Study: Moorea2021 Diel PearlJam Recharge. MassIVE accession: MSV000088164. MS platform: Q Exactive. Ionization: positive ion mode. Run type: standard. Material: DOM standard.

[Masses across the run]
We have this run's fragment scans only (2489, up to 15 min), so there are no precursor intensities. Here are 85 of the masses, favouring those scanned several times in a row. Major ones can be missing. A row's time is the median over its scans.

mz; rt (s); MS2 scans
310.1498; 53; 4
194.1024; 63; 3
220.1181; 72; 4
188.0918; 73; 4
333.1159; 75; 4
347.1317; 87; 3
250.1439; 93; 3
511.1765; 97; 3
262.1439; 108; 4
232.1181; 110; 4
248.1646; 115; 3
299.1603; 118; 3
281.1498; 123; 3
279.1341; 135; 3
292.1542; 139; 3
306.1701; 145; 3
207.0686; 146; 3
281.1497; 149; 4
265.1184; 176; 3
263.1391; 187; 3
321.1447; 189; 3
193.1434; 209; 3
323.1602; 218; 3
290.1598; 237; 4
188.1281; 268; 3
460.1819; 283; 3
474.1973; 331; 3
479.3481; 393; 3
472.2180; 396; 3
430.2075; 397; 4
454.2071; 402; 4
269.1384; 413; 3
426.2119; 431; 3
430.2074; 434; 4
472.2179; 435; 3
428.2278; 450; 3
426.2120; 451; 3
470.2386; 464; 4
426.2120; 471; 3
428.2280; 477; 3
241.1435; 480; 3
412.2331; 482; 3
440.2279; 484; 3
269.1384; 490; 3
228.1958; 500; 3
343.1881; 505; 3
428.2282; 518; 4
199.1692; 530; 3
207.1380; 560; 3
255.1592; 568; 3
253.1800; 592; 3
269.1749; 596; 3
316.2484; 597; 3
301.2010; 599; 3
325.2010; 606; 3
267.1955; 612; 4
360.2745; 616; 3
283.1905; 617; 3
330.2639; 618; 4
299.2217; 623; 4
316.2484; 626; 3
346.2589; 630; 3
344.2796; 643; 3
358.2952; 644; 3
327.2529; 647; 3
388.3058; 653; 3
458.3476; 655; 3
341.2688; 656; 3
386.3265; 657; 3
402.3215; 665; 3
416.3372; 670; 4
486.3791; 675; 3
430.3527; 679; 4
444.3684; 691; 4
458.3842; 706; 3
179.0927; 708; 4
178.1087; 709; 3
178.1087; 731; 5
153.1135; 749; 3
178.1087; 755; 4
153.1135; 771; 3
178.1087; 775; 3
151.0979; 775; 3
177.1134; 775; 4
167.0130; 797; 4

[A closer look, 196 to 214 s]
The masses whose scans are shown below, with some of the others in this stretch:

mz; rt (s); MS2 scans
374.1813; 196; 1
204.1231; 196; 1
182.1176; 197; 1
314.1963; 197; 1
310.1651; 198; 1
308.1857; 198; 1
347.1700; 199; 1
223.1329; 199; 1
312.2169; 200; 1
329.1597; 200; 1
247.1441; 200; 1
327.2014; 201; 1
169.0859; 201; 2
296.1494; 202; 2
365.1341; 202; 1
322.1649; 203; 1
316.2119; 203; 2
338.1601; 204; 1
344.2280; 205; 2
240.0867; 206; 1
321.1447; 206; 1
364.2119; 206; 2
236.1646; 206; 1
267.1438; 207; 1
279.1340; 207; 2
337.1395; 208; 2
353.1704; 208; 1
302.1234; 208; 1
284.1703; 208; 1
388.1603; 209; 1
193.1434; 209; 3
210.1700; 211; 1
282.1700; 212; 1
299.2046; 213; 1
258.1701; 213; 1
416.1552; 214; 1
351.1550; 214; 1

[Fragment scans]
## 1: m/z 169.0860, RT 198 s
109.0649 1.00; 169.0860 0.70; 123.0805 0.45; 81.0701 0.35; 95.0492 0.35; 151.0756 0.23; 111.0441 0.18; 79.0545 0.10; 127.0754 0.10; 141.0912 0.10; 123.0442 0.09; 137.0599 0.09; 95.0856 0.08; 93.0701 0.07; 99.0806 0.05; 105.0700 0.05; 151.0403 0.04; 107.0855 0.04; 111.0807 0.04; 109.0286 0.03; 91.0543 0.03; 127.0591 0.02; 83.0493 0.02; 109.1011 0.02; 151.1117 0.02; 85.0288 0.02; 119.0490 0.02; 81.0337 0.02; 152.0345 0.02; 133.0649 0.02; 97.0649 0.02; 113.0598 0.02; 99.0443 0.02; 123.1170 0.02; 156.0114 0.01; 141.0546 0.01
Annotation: Composition C9H13O3+; not identified further.
Assigned peaks:
- m/z 169.0860 C9H13O3+ (precursor)
- m/z 151.0756 C9H11O2+ (loss of H2O)
- m/z 141.0912 C8H13O2+ (loss of CO)
- m/z 137.0599 C8H9O2+ (loss of CH4O)
- m/z 127.0754 C7H11O2+ (loss of C2H2O)
- m/z 123.0805 C8H11O+ (loss of CH2O2)
- m/z 123.0442 C7H7O2+ (loss of C2H6O)
- m/z 111.0441 C6H7O2+ (loss of C3H6O)
- m/z 109.0649 C7H9O+ (loss of C2H4O2)
- m/z 105.0700 C8H9+ (loss of CH2O2 + H2O)
- m/z 99.0806 C6H11O+ (loss of C3H2O2)
- m/z 95.0856 C7H11+ (loss of C2H2O3)
- m/z 95.0492 C6H7O+ (loss of C3H6O2)
- m/z 93.0701 C7H9+ (loss of C2H4O3)
- m/z 81.0701 C6H9+ (loss of C3H4O3)
- m/z 79.0545 C6H7+ (loss of C3H6O3)

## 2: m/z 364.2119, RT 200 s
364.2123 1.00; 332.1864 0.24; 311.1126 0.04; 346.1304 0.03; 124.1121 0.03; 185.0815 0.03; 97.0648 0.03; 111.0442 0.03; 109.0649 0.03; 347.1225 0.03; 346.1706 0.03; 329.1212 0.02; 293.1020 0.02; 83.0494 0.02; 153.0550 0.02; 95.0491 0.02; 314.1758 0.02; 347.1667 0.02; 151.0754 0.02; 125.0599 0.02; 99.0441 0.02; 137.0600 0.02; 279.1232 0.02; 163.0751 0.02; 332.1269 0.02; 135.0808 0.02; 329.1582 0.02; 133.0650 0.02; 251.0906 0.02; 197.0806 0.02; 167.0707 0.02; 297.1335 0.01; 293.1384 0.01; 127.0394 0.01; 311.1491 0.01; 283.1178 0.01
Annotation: Likely formula C20H29NO5 ([M+H]+, ion C20H30NO5+).
Assigned peaks:
- m/z 364.2123 C20H30NO5+ (precursor)
- m/z 332.1864 C19H26NO4+ (loss of CH4O)
- m/z 314.1758 C19H24NO3+
- m/z 293.1384 C16H21O5+ (loss of C4H9N)
- m/z 279.1232 C15H19O5+ (loss of C5H11N)
- m/z 197.0806 C10H13O4+
- m/z 185.0815 C9H13O4+
- m/z 167.0707 C9H11O3+
- m/z 163.0751 C10H11O2+
- m/z 153.0550 C8H9O3+
- m/z 151.0754 C9H11O2+
- m/z 137.0600 C8H9O2+
- m/z 135.0808 C9H11O+
- m/z 133.0650 C9H9O+
- m/z 127.0394 C6H7O3+
- m/z 125.0599 C7H9O2+
- m/z 124.1121 C8H14N+
- m/z 111.0442 C6H7O2+
- m/z 109.0649 C7H9O+
- m/z 99.0441 C5H7O2+
- m/z 97.0648 C6H9O+
- m/z 95.0491 C6H7O+
- m/z 83.0494 C5H7O+

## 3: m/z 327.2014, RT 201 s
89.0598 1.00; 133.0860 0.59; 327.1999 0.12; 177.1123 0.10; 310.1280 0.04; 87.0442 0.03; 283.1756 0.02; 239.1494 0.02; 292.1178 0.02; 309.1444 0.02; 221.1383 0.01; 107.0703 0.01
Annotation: Composition C14H31O8+; not identified further.
Assigned peaks:
- m/z 327.1999 C14H31O8+ (precursor)
- m/z 177.1123 C8H17O4+
- m/z 133.0860 C6H13O3+
- m/z 89.0598 C4H9O2+

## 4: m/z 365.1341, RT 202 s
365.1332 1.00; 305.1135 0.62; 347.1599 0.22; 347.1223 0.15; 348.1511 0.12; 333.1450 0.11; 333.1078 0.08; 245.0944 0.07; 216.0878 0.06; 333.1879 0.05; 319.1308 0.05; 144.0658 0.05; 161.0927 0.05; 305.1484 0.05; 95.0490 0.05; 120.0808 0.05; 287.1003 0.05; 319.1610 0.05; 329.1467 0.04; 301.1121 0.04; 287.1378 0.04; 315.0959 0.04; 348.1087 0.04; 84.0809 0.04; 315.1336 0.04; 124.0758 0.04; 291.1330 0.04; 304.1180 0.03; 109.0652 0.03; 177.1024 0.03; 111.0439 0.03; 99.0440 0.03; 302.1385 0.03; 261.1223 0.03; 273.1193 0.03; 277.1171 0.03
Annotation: Neutral losses: CH4O to 333.1078, C2H4O2 to 305.1135. Low-mass fragments fit 144.0658 C6H10NO3+, 124.0758 C7H10NO+, 120.0808 C8H10N+, 111.0439 C6H7O2+, 109.0652 C7H9O+, 95.0490 C6H7O+, 84.0809 C5H10N+.

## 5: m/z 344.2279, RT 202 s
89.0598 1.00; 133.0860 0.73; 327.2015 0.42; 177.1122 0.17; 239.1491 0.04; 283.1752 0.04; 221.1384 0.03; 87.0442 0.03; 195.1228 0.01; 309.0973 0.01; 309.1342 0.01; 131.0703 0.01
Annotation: C14H30O8, seen as [M+NH4]+; assigned to heptaethylene glycol, OCCOCCOCCOCCOCCOCCOCCO.
Chance of each structure for C14H30O8 [M+NH4]+:
- heptaethylene glycol, OCCOCCOCCOCCOCCOCCOCCO: 0.96
- other: 0.04
Assigned peaks:
- m/z 327.2015 C14H31O8+ (loss of NH3)
- m/z 177.1122 C8H17O4+
- m/z 133.0860 C6H13O3+
- m/z 89.0598 C4H9O2+

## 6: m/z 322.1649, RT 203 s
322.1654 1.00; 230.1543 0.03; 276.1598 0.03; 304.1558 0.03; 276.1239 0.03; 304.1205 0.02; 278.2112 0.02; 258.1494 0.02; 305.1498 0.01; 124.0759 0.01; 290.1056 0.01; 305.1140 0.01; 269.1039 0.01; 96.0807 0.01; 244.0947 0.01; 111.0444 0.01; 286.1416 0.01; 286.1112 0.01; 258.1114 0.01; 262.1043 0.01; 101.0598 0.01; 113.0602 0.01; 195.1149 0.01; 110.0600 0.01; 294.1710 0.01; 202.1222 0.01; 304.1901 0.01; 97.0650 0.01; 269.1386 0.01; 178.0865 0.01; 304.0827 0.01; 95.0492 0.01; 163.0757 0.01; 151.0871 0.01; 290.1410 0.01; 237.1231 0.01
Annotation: Likely formula C17H23NO5 ([M+H]+, ion C17H24NO5+).
Assigned peaks:
- m/z 322.1654 C17H24NO5+ (precursor)
- m/z 294.1710 C16H24NO4+ (loss of CO)
- m/z 276.1598 C16H22NO3+ (loss of CH2O2)
- m/z 276.1239 C15H18NO4+ (loss of C2H6O)
- m/z 269.1386 C14H21O5+ (loss of C3H3N)
- m/z 258.1494 C16H20NO2+ (loss of CH2O2 + H2O)
- m/z 230.1543 C15H20NO+ (loss of C2H4O4)
- m/z 202.1222 C13H16NO+
- m/z 178.0865 C10H12NO2+
- m/z 163.0757 C10H11O2+
- m/z 124.0759 C7H10NO+
- m/z 113.0602 C6H9O2+
- m/z 111.0444 C6H7O2+
- m/z 110.0600 C6H8NO+
- m/z 101.0598 C5H9O2+
- m/z 97.0650 C6H9O+
- m/z 96.0807 C6H10N+
- m/z 95.0492 C6H7O+

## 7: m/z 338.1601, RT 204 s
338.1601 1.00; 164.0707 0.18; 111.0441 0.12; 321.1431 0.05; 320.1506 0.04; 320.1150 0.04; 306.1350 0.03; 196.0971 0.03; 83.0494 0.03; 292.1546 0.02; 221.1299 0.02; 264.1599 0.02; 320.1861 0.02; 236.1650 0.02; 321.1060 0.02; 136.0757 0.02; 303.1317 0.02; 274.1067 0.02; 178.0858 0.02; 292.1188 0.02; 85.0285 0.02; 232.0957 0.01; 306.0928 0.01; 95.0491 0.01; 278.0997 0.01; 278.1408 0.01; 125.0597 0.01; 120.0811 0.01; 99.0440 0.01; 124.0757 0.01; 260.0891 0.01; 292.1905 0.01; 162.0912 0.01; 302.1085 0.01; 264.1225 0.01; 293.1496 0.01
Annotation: Tentative composition C17H24NO6+. This spectrum alone may not be enough to confirm it.
Assigned peaks:
- m/z 338.1601 C17H24NO6+ (precursor)
- m/z 292.1546 C16H22NO4+ (loss of CH2O2)
- m/z 292.1188 C15H18NO5+ (loss of C2H6O)
- m/z 274.1067 C15H16NO4+
- m/z 264.1599 C15H22NO3+ (loss of C2H2O3)
- m/z 264.1225 C14H18NO4+ (loss of C3H6O2)
- m/z 236.1650 C14H22NO2+
- m/z 196.0971 C10H14NO3+
- m/z 178.0858 C10H12NO2+
- m/z 164.0707 C9H10NO2+
- m/z 162.0912 C10H12NO+
- m/z 136.0757 C8H10NO+
- m/z 125.0597 C7H9O2+
- m/z 124.0757 C7H10NO+
- m/z 120.0811 C8H10N+
- m/z 111.0441 C6H7O2+
- m/z 99.0440 C5H7O2+
- m/z 95.0491 C6H7O+
- m/z 85.0285 C4H5O2+
- m/z 83.0494 C5H7O+

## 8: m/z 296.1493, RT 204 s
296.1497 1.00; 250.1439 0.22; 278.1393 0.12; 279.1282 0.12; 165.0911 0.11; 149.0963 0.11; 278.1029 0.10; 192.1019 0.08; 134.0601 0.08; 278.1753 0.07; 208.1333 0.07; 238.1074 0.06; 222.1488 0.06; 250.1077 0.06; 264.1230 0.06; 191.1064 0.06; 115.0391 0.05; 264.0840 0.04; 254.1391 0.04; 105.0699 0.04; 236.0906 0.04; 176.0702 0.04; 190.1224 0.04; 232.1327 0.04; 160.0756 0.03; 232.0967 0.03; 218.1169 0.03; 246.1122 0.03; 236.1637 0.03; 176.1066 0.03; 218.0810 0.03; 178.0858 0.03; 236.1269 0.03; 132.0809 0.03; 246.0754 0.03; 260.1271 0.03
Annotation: Likely formula C15H21NO5 ([M+H]+, ion C15H22NO5+).
Assigned peaks:
- m/z 296.1497 C15H22NO5+ (precursor)
- m/z 278.1393 C15H20NO4+ (loss of H2O)
- m/z 264.1230 C14H18NO4+ (loss of CH4O)
- m/z 254.1391 C13H20NO4+ (loss of C2H2O)
- m/z 250.1439 C14H20NO3+ (loss of CH2O2)
- m/z 250.1077 C13H16NO4+ (loss of C2H6O)
- m/z 246.1122 C14H16NO3+
- m/z 238.1074 C12H16NO4+ (loss of C3H6O)
- m/z 232.1327 C14H18NO2+ (loss of CH2O2 + H2O)
- m/z 232.0967 C13H14NO3+
- m/z 222.1488 C13H20NO2+ (loss of C2H2O3)
- m/z 218.1169 C13H16NO2+ (loss of C2H6O3)
- m/z 218.0810 C12H12NO3+
- m/z 208.1333 C12H18NO2+ (loss of C3H4O3)
- m/z 192.1019 C11H14NO2+
- m/z 191.1064 C12H15O2+
- m/z 190.1224 C12H16NO+
- m/z 178.0858 C10H12NO2+
- m/z 176.1066 C11H14NO+
- m/z 176.0702 C10H10NO2+
- m/z 165.0911 C10H13O2+
- m/z 160.0756 C10H10NO+
- m/z 149.0963 C10H13O+
- m/z 134.0601 C8H8NO+
- m/z 132.0809 C9H10N+
- m/z 115.0391 C5H7O3+
- m/z 105.0699 C8H9+

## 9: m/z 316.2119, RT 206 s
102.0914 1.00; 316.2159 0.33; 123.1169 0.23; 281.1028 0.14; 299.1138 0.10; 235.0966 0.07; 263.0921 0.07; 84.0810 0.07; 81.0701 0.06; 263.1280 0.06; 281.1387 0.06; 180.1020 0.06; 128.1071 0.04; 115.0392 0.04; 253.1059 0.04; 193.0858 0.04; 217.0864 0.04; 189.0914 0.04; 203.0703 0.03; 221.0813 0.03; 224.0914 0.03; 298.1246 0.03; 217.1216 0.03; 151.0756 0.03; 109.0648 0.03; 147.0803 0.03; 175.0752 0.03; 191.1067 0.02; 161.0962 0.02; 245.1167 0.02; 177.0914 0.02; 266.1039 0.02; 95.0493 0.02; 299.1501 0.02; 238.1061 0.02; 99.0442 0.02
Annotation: Likely formula C16H29NO5 ([M+H]+, ion C16H30NO5+).
Assigned peaks:
- m/z 316.2159 C16H30NO5+ (precursor)
- m/z 128.1071 C7H14NO+
- m/z 123.1169 C9H15+
- m/z 115.0392 C5H7O3+
- m/z 102.0914 C5H12NO+
- m/z 84.0810 C5H10N+
- m/z 81.0701 C6H9+

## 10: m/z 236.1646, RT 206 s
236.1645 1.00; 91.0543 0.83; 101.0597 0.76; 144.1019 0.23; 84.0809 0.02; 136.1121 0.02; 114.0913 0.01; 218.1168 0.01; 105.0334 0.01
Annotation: Composition C14H22NO2+; not identified further.
Assigned peaks:
- m/z 236.1645 C14H22NO2+ (precursor)
- m/z 144.1019 C7H14NO2+ (loss of C7H8)
- m/z 101.0597 C5H9O2+
- m/z 91.0543 C7H7+

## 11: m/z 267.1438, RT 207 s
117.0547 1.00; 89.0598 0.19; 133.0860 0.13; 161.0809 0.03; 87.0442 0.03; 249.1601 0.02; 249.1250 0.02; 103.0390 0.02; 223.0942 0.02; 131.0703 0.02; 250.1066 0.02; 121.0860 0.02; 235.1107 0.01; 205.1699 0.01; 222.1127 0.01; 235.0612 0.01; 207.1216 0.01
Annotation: Likely formula C11H22O7 ([M+H]+, ion C11H23O7+). Likely class: Carboxylic acids and derivatives.
Chance of each structure for C11H22O7 [M+H]+:
- COC(=O)COCCOCCOCCOCCO: 0.37
- other: 0.63
Assigned peaks:
- m/z 133.0860 C6H13O3+
- m/z 117.0547 C5H9O3+
- m/z 89.0598 C4H9O2+

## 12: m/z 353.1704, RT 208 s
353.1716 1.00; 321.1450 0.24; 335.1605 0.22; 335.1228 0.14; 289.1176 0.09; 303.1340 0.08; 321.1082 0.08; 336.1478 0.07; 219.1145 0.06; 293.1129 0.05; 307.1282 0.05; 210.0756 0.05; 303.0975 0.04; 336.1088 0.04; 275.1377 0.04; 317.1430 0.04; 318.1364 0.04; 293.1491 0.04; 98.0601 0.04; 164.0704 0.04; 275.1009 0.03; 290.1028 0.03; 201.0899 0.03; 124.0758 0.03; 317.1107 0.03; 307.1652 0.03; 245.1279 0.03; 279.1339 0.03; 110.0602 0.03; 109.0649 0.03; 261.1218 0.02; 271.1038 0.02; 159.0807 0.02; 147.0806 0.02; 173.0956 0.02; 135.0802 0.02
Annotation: Neutral losses: H2O to 335.1605, CH4O to 321.1450, C2H6O to 307.1282, C2H4O2 to 293.1491. Low-mass fragments fit 135.0802 C9H11O+, 124.0758 C7H10NO+, 110.0602 C6H8NO+, 109.0649 C7H9O+, 98.0601 C5H8NO+.

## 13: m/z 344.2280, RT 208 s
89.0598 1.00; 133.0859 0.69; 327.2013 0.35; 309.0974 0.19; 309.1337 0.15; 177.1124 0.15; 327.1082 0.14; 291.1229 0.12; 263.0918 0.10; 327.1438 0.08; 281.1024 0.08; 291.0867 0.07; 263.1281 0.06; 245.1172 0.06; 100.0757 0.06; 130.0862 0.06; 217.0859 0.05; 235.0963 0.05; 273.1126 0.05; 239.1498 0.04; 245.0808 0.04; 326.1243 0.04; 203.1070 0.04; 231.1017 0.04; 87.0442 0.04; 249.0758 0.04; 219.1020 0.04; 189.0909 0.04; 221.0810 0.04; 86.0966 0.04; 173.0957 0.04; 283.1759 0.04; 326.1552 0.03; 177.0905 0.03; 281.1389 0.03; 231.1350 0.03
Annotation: Likely heptaethylene glycol, OCCOCCOCCOCCOCCOCCOCCO or a close isomer (C14H30O8, [M+NH4]+).
Chance of each structure for C14H30O8 [M+NH4]+:
- heptaethylene glycol, OCCOCCOCCOCCOCCOCCOCCO: 0.15
- other: 0.85
Assigned peaks:
- m/z 327.2013 C14H31O8+ (loss of NH3)
- m/z 239.1498 C10H23O6+
- m/z 177.1124 C8H17O4+
- m/z 133.0859 C6H13O3+
- m/z 89.0598 C4H9O2+

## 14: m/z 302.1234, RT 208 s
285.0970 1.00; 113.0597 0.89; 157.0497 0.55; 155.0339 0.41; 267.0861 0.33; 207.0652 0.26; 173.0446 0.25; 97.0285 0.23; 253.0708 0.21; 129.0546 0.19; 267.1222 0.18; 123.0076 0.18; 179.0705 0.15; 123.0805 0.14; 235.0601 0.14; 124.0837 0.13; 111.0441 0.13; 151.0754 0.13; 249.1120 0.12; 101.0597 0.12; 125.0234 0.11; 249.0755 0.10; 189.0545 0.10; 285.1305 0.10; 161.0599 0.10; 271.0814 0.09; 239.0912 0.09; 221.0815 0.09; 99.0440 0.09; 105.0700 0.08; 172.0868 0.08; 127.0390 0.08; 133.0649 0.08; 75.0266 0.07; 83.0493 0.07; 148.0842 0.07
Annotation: Likely formula C13H16O7 ([M+NH4]+, ion C13H20NO7+).
Assigned peaks:
- m/z 285.0970 C13H17O7+ (loss of NH3)
- m/z 271.0814 C12H15O7+ (loss of CH5N)
- m/z 267.0861 C13H15O6+ (loss of H2O + NH3)
- m/z 253.0708 C12H13O6+
- m/z 249.0755 C13H13O5+ (loss of 2 H2O + NH3)
- m/z 239.0912 C12H15O5+ (loss of CH5NO2)
- m/z 235.0601 C12H11O5+
- m/z 221.0815 C12H13O4+
- m/z 207.0652 C11H11O4+
- m/z 189.0545 C11H9O3+
- m/z 179.0705 C10H11O3+
- m/z 173.0446 C7H9O5+
- m/z 161.0599 C10H9O2+
- m/z 157.0497 C7H9O4+
- m/z 155.0339 C7H7O4+
- m/z 151.0754 C9H11O2+
- m/z 133.0649 C9H9O+
- m/z 129.0546 C6H9O3+
- m/z 127.0390 C6H7O3+
- m/z 125.0234 C6H5O3+
- m/z 123.0805 C8H11O+
- m/z 113.0597 C6H9O2+
- m/z 111.0441 C6H7O2+
- m/z 105.0700 C8H9+
- m/z 101.0597 C5H9O2+
- m/z 99.0440 C5H7O2+
- m/z 97.0285 C5H5O2+
- m/z 83.0493 C5H7O+

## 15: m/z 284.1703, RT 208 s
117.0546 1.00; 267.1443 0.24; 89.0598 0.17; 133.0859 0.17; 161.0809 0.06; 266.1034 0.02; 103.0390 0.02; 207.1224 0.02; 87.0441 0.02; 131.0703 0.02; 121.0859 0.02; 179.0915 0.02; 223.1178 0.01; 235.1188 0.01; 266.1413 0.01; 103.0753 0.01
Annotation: Elutes with scan 11, and together they fit one molecule, C11H22O7, as [M+H]+ there and [M+NH4]+ here. [M+NH4]+ of C11H22O7; best candidate, uncertain: COC(=O)COCCOCCOCCOCCO. Likely class: Carboxylic acids and derivatives.
Chance of each structure for C11H22O7 [M+NH4]+:
- COC(=O)COCCOCCOCCOCCO: 0.69
- other: 0.31
Assigned peaks:
- m/z 267.1443 C11H23O7+ (loss of NH3)
- m/z 133.0859 C6H13O3+
- m/z 117.0546 C5H9O3+
- m/z 89.0598 C4H9O2+

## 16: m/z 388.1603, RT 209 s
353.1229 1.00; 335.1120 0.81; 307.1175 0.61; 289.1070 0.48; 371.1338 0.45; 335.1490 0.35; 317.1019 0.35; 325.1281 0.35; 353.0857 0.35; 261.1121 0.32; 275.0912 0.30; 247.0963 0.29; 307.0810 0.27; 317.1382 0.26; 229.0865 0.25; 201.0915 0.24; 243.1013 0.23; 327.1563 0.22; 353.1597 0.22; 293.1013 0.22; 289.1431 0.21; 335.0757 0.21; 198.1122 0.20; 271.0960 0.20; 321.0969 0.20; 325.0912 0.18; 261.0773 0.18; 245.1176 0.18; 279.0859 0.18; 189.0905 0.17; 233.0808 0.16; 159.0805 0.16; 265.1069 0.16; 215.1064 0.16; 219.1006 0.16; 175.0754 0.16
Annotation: Likely formula C17H22O9 ([M+NH4]+, ion C17H26NO9+).
Assigned peaks:
- m/z 371.1338 C17H23O9+ (loss of NH3)
- m/z 353.1229 C17H21O8+ (loss of H2O + NH3)
- m/z 335.1120 C17H19O7+ (loss of 2 H2O + NH3)
- m/z 325.1281 C16H21O7+ (loss of CH5NO2)
- m/z 325.0912 C15H17O8+
- m/z 321.0969 C16H17O7+
- m/z 317.1019 C17H17O6+
- m/z 307.1175 C16H19O6+
- m/z 307.0810 C15H15O7+
- m/z 293.1013 C15H17O6+
- m/z 289.1070 C16H17O5+
- m/z 279.0859 C14H15O6+
- m/z 275.0912 C15H15O5+
- m/z 271.0960 C16H15O4+
- m/z 265.1069 C14H17O5+
- m/z 261.1121 C15H17O4+
- m/z 247.0963 C14H15O4+
- m/z 245.1176 C15H17O3+
- m/z 243.1013 C15H15O3+
- m/z 229.0865 C14H13O3+
- m/z 215.1064 C14H15O2+
- m/z 201.0915 C13H13O2+
- m/z 198.1122 C10H16NO3+
- m/z 189.0905 C12H13O2+
- m/z 175.0754 C11H11O2+
- m/z 159.0805 C11H11O+

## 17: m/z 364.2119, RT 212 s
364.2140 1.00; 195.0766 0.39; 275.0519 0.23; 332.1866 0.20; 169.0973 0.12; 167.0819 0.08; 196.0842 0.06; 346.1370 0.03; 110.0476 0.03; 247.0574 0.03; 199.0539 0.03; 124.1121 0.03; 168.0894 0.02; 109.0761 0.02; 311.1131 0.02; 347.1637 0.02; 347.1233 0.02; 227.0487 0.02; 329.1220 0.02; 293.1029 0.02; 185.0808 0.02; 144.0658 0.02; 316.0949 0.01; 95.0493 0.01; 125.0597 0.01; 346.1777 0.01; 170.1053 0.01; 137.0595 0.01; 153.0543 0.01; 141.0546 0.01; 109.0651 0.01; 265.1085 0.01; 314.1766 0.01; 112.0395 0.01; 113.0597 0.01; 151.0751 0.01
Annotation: Tentative composition C20H30NO5+. This scan alone may not settle the call.

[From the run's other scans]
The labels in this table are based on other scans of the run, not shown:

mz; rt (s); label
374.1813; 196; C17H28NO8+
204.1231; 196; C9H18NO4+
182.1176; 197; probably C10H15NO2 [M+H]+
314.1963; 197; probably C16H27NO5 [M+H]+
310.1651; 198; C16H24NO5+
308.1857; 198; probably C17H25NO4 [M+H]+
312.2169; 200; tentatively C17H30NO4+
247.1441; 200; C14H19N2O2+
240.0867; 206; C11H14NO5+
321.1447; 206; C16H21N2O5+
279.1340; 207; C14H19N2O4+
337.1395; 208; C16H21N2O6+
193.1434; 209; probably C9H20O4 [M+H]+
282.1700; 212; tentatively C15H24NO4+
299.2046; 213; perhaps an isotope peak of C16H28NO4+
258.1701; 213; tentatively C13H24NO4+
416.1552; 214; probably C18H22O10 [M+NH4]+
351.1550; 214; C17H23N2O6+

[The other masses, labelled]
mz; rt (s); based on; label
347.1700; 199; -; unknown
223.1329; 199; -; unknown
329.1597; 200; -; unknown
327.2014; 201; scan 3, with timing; probably [M+H]+ of the molecule that gives 344.2280 (heptaethylene glycol), usually a lab contaminant
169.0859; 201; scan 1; C9H13O3+
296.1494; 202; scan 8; probably C15H21NO5 [M+H]+
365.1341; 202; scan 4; unknown
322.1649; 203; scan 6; probably C17H23NO5 [M+H]+
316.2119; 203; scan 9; probably C16H29NO5 [M+H]+
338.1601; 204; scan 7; tentatively C17H24NO6+
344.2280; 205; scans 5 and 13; heptaethylene glycol, C14H30O8 [M+NH4]+, usually a lab contaminant
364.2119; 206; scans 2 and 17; probably C20H29NO5 [M+H]+
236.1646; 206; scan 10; C14H22NO2+
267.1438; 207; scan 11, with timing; probably [M+H]+ of the molecule that gives 284.1703 (tentatively COC(=O)COCCOCCOCCOCCO), usually a lab contaminant
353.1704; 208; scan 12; unknown
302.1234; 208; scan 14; probably C13H16O7 [M+NH4]+
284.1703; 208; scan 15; tentatively COC(=O)COCCOCCOCCOCCO, C11H22O7 [M+NH4]+, usually a lab contaminant
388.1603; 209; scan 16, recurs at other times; probably C17H22O9 [M+NH4]+ (perhaps background, or a peak's tail)
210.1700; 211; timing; probably [M+NH4]+ of the molecule that gives 193.1434 (C9H20O4)

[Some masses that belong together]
- At 205 s, 2 masses probably come from one molecule, heptaethylene glycol (C14H30O8), usually a lab contaminant: 344.2280 [M+NH4]+ and 327.2014 [M+H]+.
- At 208 s, 2 masses probably come from one molecule, tentatively COC(=O)COCCOCCOCCOCCO (C11H22O7), usually a lab contaminant: 284.1703 [M+NH4]+ and 267.1438 [M+H]+.
- At 209 s, 2 masses probably come from one molecule, C9H20O4: 193.1434 [M+H]+ and 210.1700 [M+NH4]+.